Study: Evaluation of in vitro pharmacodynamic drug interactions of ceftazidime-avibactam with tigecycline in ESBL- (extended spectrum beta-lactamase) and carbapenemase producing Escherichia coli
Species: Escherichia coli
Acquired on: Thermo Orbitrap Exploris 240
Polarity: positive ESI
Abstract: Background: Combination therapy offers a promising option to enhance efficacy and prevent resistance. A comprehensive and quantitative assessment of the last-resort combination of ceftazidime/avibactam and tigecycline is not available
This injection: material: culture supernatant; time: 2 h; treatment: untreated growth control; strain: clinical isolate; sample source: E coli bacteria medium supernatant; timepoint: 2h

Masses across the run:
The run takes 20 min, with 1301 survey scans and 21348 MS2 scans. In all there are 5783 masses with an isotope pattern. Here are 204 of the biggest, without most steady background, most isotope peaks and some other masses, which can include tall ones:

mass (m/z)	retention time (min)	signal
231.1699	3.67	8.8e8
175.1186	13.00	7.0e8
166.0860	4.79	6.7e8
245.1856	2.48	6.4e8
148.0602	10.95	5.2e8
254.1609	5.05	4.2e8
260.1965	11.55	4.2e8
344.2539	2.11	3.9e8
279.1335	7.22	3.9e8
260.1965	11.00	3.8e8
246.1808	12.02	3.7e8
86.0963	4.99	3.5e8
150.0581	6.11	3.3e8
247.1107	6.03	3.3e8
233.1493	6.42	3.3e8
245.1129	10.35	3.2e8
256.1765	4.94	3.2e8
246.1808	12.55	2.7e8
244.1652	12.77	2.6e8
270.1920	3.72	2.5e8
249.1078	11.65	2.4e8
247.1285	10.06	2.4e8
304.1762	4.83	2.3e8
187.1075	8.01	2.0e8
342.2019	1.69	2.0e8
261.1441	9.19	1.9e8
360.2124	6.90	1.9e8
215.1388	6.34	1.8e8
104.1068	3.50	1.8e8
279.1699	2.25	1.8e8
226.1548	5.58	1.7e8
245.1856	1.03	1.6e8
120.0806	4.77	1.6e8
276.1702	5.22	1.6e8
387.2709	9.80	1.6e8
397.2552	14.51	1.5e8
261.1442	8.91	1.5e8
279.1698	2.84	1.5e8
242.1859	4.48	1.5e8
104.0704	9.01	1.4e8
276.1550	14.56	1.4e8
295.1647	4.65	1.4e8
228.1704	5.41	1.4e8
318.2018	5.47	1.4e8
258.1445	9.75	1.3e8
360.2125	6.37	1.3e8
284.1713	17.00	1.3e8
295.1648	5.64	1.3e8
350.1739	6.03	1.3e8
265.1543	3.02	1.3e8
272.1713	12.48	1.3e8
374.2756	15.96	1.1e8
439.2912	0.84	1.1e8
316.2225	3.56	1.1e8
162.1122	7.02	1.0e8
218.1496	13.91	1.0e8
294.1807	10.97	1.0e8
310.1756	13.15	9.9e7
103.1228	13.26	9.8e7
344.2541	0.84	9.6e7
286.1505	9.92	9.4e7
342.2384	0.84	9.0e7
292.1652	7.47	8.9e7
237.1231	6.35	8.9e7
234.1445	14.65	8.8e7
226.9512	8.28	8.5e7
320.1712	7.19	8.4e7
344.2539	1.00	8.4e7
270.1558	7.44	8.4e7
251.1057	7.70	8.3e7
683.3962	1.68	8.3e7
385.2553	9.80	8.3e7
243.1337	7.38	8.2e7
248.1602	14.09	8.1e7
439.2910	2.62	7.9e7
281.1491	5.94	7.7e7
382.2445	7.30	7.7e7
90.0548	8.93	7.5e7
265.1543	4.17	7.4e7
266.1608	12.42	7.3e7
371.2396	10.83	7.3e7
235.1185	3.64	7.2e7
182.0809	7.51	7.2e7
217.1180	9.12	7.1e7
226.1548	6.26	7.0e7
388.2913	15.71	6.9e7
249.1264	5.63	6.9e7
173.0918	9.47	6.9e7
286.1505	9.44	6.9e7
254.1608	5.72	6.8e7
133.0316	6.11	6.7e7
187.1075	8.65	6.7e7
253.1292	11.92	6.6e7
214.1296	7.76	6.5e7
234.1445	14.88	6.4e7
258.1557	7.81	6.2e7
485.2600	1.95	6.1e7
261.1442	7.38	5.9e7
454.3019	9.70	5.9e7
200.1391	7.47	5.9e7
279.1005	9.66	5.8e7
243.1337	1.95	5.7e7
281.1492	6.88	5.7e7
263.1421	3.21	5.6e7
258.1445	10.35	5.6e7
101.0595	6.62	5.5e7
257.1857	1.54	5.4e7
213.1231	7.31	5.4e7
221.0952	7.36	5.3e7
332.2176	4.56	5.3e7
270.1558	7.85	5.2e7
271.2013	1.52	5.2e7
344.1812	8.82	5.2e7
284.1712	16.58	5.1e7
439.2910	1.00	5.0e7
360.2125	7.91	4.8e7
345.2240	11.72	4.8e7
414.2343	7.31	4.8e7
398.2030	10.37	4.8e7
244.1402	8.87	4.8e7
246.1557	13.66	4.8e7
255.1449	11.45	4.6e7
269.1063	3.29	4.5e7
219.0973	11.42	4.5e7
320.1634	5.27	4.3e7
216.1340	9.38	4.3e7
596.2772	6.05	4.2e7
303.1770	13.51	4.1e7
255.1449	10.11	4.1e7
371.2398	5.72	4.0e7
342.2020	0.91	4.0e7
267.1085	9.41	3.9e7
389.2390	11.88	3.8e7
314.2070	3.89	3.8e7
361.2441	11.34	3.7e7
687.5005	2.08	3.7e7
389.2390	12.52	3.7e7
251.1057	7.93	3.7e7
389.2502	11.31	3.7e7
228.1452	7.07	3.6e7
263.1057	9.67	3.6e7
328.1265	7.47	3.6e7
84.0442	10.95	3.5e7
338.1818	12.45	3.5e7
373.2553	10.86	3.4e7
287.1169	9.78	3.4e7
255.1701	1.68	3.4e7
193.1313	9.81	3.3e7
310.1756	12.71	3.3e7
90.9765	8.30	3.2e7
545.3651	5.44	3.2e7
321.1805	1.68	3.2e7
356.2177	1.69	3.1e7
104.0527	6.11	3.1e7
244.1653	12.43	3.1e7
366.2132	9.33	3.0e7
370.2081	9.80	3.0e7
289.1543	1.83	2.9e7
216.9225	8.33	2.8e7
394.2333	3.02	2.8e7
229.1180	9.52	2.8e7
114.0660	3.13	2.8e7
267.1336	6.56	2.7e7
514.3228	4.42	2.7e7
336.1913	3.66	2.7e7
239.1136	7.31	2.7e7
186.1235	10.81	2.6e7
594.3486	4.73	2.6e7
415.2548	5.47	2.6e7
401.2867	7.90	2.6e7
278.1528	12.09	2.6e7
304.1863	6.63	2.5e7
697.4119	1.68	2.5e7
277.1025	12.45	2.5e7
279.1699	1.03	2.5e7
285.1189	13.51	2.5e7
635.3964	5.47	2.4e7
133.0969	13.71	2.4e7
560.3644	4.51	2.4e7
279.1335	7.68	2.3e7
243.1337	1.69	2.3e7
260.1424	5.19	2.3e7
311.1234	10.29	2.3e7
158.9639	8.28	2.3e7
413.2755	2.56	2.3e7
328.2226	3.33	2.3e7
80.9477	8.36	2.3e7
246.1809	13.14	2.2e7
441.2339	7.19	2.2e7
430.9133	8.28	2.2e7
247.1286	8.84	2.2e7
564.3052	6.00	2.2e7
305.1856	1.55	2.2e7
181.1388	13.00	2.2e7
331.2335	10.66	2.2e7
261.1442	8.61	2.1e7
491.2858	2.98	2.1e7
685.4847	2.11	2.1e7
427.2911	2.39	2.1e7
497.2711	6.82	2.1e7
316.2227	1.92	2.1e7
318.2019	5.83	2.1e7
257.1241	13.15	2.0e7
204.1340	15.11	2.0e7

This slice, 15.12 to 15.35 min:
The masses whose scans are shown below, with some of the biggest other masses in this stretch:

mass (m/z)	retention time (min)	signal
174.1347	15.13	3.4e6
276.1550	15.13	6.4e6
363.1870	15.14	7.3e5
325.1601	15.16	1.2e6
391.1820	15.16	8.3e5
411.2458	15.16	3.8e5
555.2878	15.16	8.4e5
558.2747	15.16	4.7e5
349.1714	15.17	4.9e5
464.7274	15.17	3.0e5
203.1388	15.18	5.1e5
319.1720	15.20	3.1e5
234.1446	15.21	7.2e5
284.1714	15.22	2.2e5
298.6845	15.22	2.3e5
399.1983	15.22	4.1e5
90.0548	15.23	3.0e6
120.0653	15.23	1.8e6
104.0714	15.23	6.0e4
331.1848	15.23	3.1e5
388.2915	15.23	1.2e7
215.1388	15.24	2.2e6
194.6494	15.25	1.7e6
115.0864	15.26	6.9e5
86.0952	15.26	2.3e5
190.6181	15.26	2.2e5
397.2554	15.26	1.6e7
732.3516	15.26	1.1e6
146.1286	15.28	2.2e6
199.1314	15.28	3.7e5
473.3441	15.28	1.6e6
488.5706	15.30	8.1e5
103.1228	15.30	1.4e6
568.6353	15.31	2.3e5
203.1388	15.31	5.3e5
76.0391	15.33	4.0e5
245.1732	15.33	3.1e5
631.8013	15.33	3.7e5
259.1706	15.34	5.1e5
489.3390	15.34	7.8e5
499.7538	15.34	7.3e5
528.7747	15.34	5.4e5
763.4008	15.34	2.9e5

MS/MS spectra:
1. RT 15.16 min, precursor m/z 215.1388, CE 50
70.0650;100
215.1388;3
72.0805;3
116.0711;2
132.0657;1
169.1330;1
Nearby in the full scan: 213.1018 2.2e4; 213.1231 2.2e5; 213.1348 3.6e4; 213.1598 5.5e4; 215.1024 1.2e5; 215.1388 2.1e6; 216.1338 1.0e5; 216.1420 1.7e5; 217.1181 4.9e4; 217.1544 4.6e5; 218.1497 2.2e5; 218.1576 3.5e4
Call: [M+H]+ of C10H18N2O3; probably H-Pro-Val-OH, CC(C)C(NC(=O)C1CCCN1)C(=O)O or a near isomer. Class: Carboxylic acids and derivatives.
Peak formulas, by exact mass:
  70.0650 = C4H8N+
  215.1388 = C10H19N2O3+ precursor

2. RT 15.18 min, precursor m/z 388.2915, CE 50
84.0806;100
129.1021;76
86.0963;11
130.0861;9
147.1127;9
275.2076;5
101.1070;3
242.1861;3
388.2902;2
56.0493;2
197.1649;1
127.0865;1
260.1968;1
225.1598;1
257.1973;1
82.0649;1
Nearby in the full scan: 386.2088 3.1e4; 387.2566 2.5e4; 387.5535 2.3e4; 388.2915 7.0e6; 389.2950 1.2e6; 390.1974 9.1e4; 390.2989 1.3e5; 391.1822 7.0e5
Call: Ion C18H38N5O4+, likely [M+H]+ of C18H37N5O4; structure open.
Peak formulas, by exact mass:
  84.0806 = C5H10N+
  86.0963 = C5H12N+
  129.1021 = C6H13N2O+
  130.0861 = C6H12NO2+
  147.1127 = C6H15N2O2+
  275.2076 = C12H27N4O3+
  388.2902 = C18H38N5O4+ precursor
Structure candidates for C18H37N5O4 [M+H]+, most likely first:
  lysylleucyllysine, CC(C)CC(NC(=O)C(N)CCCCN)C(=O)NC(CCCCN)C(=O)O (0.13)
  leucyllysyllysine, CC(C)CC(N)C(=O)NC(CCCCN)C(=O)NC(CCCCN)C(=O)O (0.04)
  lysylisoleucyllysine, CCC(C)C(NC(=O)C(N)CCCCN)C(=O)NC(CCCCN)C(=O)O (0.04)
  something else (0.79)

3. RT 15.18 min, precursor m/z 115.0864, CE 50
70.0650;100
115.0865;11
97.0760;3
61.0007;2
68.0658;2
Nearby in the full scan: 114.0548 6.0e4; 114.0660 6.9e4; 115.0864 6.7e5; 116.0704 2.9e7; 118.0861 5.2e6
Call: Composition C5H11N2O+; not identified further. Class: Carboxylic acids and derivatives.
Peak formulas, by exact mass:
  70.0650 = C4H8N+ (loss of CH3NO)
  115.0865 = C5H11N2O+ precursor

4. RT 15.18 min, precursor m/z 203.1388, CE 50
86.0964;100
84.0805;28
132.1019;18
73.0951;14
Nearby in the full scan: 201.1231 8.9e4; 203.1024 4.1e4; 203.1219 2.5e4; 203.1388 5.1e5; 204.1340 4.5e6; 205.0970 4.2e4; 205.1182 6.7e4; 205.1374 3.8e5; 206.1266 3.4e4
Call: Ion C9H19N2O3+, likely [M+H]+ of C9H18N2O3; structure open. Class: Carboxylic acids and derivatives.
Peak formulas, by exact mass:
  84.0805 = C5H10N+
  86.0964 = C5H12N+
  132.1019 = C6H14NO2+ (loss of C3H5NO)
Structure candidates for C9H18N2O3 [M+H]+, most likely first:
  Ala-Ile, CCC(C)C(NC(=O)C(C)N)C(=O)O (0.29)
  Ala-Leu, CC(C)CC(NC(=O)C(C)N)C(=O)O (0.06)
  something else (0.65)

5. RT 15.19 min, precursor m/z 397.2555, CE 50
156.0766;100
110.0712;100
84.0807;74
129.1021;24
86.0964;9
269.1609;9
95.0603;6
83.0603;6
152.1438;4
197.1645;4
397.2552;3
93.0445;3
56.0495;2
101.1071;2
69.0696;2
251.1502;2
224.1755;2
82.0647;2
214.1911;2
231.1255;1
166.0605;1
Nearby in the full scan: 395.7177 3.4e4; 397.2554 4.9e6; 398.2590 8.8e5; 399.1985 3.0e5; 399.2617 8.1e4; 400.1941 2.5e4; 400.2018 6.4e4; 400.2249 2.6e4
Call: Tentatively CC(C)CC(NC(=O)C(Cc1cnc[nH]1)NC(=O)C(N)CCCCN)C(=O)O or a related isomer (C18H32N6O4, [M+H]+).
Peak formulas, by exact mass:
  83.0603 = C4H7N2+
  84.0807 = C5H10N+
  86.0964 = C5H12N+
  95.0603 = C5H7N2+
  110.0712 = C5H8N3+
  129.1021 = C6H13N2O+
  152.1438 = C10H18N+
  156.0766 = C6H10N3O2+
  269.1609 = C12H21N4O3+
  397.2552 = C18H33N6O4+ precursor

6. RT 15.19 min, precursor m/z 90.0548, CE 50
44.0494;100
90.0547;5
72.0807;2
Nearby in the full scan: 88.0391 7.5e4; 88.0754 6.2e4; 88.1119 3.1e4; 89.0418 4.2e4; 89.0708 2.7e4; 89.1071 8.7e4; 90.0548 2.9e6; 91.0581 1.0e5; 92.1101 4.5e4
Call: Tentatively Alanine, CC(N)C(=O)O (C3H7NO2, [M+H]+). Class: Carboxylic acids and derivatives.
Peak formulas, by exact mass:
  44.0494 = C2H6N+ (loss of CH2O2)
  90.0547 = C3H8NO2+ precursor
Structure candidates for C3H7NO2 [M+H]+, most likely first:
  Alanine, CC(N)C(=O)O (0.51)
  Sarcosine, CNCC(=O)O (0.13)
  something else (0.36)

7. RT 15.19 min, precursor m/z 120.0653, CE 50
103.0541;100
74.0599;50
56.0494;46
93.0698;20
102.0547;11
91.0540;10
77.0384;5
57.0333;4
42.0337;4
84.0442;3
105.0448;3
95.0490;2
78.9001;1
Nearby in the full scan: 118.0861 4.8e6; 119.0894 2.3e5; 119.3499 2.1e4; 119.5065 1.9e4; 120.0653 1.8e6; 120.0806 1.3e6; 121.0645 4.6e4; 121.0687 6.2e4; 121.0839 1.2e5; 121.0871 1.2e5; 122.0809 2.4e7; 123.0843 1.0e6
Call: Composition C4H10NO3+; not identified further.

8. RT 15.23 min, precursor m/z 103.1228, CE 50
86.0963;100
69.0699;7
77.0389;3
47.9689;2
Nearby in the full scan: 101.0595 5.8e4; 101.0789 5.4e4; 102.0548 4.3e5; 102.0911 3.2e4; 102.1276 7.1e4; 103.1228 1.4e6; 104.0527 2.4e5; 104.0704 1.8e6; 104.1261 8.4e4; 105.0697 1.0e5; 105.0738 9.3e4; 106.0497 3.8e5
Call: Ion C5H15N2+, likely [M+H]+ of C5H14N2; structure open.
Peak formulas, by exact mass:
  86.0963 = C5H12N+ (loss of NH3)
Structure candidates for C5H14N2 [M+H]+, most likely first:
  Cadaverine, NCCCCCN (0.15)
  Dimethylaminopropylamine, CN(C)CCCN (0.06)
  N-Isopropylethylenediamine, CC(C)NCCN (0.04)
  N'-methyl-N'-propan-2-ylmethanediamine, CC(C)N(C)CN (0.04)
  something else (0.71)

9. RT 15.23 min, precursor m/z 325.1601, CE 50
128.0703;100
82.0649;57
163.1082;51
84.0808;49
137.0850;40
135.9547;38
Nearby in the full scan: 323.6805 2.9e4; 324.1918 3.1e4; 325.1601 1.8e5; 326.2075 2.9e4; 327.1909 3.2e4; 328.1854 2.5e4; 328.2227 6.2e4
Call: Tentatively 5-(beta-galactosyloxy)-lysine, NCC(CCC(N)C(=O)O)OC1OC(CO)C(O)C(O)C1O or a related isomer (C12H24N2O8, [M+H]+).
Peak formulas, by exact mass:
  82.0649 = C5H8N+
  84.0808 = C5H10N+
  128.0703 = C6H10NO2+
  163.1082 = C6H15N2O3+
Structure candidates for C12H24N2O8 [M+H]+, most likely first:
  5-(beta-galactosyloxy)-lysine, NCC(CCC(N)C(=O)O)OC1OC(CO)C(O)C(O)C1O (0.45)
  something else (0.55)

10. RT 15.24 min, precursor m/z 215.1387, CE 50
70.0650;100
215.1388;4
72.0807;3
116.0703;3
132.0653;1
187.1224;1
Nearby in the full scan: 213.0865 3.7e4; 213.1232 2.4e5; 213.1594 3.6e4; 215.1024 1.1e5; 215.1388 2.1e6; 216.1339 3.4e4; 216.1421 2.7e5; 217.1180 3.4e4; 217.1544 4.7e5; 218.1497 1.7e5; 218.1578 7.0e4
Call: [M+H]+ of C10H18N2O3; probably H-Pro-Val-OH, CC(C)C(NC(=O)C1CCCN1)C(=O)O or a near isomer. Class: Carboxylic acids and derivatives.
Peak formulas, by exact mass:
  70.0650 = C4H8N+
  215.1388 = C10H19N2O3+ precursor

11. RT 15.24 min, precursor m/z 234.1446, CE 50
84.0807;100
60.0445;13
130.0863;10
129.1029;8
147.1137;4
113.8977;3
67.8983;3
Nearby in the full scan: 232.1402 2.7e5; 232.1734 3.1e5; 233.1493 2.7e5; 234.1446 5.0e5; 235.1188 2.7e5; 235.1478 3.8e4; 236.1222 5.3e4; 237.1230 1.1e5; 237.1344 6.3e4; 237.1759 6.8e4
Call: [M+H]+ of C9H19N3O4; probably Seryl-lysine, NCCCCC(NC(=O)C(N)CO)C(=O)O or a near isomer. Class: Carboxylic acids and derivatives.
Peak formulas, by exact mass:
  60.0445 = C2H6NO+
  84.0807 = C5H10N+
  129.1029 = C6H13N2O+
  130.0863 = C6H12NO2+

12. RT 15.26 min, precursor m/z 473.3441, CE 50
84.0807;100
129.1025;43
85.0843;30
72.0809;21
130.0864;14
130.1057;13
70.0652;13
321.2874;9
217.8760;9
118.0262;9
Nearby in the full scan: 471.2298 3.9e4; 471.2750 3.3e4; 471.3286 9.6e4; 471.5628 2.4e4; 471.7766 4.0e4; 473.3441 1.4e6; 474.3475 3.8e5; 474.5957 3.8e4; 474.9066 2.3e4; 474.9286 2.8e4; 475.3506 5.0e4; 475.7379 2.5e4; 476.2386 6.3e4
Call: Ion C22H45N6O5+, likely [M+H]+ of C22H44N6O5; structure open.
Peak formulas, by exact mass:
  70.0652 = C4H8N+
  72.0809 = C4H10N+
  84.0807 = C5H10N+
  129.1025 = C6H13N2O+
  130.0864 = C6H12NO2+
Structure candidates for C22H44N6O5 [M+H]+, most likely first:
  CC(C)C(N)C(=O)NC(CCCCN)C(=O)NC(C(=O)NC(CCCCN)C(=O)O)C(C)C (in silico) (0.06)
  CC(C)C(NC(=O)C(N)CCCCN)C(=O)NC(C(=O)NC(CCCCN)C(=O)O)C(C)C (in silico) (0.05)
  CC(C)C(N)C(=O)NC(C(=O)NC(CCCCN)C(=O)NC(CCCCN)C(=O)O)C(C)C (in silico) (0.04)
  something else (0.85)

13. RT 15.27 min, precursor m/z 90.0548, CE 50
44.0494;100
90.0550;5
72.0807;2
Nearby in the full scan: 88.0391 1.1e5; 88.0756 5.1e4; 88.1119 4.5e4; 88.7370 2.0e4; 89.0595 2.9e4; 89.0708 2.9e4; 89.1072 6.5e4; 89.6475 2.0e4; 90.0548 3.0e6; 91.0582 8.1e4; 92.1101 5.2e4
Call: Tentatively Alanine, CC(N)C(=O)O (C3H7NO2, [M+H]+). Class: Carboxylic acids and derivatives.
Peak formulas, by exact mass:
  44.0494 = C2H6N+ (loss of CH2O2)
  90.0550 = C3H8NO2+ precursor
Structure candidates for C3H7NO2 [M+H]+, most likely first:
  Alanine, CC(N)C(=O)O (0.51)
  Sarcosine, CNCC(=O)O (0.13)
  something else (0.36)

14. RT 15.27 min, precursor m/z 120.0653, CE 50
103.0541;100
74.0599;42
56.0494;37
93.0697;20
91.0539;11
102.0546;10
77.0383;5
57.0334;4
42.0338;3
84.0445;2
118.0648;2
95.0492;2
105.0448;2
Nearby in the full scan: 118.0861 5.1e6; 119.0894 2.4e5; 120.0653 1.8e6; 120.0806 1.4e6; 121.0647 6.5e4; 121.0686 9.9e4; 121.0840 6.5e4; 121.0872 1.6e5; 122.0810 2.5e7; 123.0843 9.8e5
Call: Composition C4H10NO3+; not identified further.

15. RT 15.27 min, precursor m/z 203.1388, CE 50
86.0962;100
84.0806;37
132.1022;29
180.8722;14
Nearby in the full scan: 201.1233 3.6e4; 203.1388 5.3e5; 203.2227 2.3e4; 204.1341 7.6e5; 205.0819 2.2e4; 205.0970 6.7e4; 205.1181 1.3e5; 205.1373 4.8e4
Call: Ion C9H19N2O3+, likely [M+H]+ of C9H18N2O3; structure open.
Peak formulas, by exact mass:
  84.0806 = C5H10N+
  86.0962 = C5H12N+
  132.1022 = C6H14NO2+ (loss of C3H5NO)
Structure candidates for C9H18N2O3 [M+H]+, most likely first:
  Ala-Ile, CCC(C)C(NC(=O)C(C)N)C(=O)O (0.42)
  H-Beta-Ala-Leu-OH, CC(C)CC(NC(=O)CCN)C(=O)O (0.05)
  something else (0.53)

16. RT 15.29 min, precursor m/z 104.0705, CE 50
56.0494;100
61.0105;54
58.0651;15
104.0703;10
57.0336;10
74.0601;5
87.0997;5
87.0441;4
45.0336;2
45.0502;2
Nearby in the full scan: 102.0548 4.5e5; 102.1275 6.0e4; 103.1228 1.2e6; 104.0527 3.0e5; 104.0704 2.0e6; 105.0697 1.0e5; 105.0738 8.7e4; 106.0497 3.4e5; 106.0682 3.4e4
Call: Ion C4H10NO2+, likely [M+H]+ of C4H9NO2; structure open.
Peak formulas, by exact mass:
  56.0494 = C3H6N+ (loss of CH4O2)
  57.0336 = C3H5O+ (loss of CH5NO)
  58.0651 = C3H8N+ (loss of CH2O2)
  74.0601 = C3H8NO+ (loss of CH2O)
  87.0441 = C4H7O2+ (loss of NH3)
  104.0703 = C4H10NO2+ precursor
Structure candidates for C4H9NO2 [M+H]+, most likely first:
  (3-aminooxetan-3-yl)methanol, NC1(CO)COC1 (0.11)
  something else (0.89)

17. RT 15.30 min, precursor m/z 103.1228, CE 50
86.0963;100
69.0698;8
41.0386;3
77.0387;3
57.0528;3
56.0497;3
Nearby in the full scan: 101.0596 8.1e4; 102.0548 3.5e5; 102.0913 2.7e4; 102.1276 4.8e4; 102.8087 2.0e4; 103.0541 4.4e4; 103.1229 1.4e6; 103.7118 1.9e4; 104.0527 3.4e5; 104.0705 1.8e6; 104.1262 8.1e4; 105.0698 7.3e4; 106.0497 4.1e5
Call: [M+H]+ of C5H14N2, probably Cadaverine, NCCCCCN. Class: Organonitrogen compounds.
Peak formulas, by exact mass:
  86.0963 = C5H12N+ (loss of NH3)
Structure candidates for C5H14N2 [M+H]+, most likely first:
  Cadaverine, NCCCCCN (0.86)
  something else (0.14)

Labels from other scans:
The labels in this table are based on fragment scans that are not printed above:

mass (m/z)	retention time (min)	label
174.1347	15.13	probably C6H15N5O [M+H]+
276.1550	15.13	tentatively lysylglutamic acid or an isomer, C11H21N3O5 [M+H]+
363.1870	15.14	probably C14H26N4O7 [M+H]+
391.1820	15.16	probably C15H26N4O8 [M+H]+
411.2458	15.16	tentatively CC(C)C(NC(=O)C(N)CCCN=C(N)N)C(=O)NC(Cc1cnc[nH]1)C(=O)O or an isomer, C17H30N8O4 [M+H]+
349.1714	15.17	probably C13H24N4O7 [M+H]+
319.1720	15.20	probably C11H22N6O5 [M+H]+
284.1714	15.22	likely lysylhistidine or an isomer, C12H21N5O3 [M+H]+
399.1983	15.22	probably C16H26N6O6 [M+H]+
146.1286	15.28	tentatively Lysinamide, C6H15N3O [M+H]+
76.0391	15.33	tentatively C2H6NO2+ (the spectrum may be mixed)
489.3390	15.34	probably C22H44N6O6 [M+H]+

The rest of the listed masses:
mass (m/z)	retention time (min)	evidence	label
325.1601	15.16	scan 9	tentatively 5-(beta-galactosyloxy)-lysine or an isomer, C12H24N2O8 [M+H]+
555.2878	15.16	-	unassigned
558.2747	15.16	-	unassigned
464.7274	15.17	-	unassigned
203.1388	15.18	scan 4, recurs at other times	probably C9H18N2O3 [M+H]+ (perhaps background, or a peak's tail)
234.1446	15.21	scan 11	likely Seryl-lysine or an isomer, C9H19N3O4 [M+H]+
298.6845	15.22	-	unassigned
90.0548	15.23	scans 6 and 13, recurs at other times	tentatively Alanine, C3H7NO2 [M+H]+ (perhaps background, or a peak's tail)
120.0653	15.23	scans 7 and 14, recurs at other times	probably C4H10NO3+ (perhaps background, or a peak's tail)
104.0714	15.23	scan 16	probably C4H9NO2 [M+H]+
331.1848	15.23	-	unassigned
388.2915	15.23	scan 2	probably C18H37N5O4 [M+H]+
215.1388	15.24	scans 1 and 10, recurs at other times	likely H-Pro-Val-OH or an isomer, C10H18N2O3 [M+H]+ (perhaps background, or a peak's tail)
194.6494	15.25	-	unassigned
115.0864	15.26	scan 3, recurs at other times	C5H11N2O+ (perhaps background, or a peak's tail)
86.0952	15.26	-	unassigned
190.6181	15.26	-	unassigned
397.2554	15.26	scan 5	tentatively CC(C)CC(NC(=O)C(Cc1cnc[nH]1)NC(=O)C(N)CCCCN)C(=O)O or an isomer, C18H32N6O4 [M+H]+
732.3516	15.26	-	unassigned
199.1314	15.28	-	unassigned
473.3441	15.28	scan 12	probably C22H44N6O5 [M+H]+
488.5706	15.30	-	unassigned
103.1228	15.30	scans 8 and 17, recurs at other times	likely Cadaverine, C5H14N2 [M+H]+ (perhaps background, or a peak's tail)
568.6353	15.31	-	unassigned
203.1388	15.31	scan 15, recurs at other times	probably C9H18N2O3 [M+H]+ (perhaps background, or a peak's tail)
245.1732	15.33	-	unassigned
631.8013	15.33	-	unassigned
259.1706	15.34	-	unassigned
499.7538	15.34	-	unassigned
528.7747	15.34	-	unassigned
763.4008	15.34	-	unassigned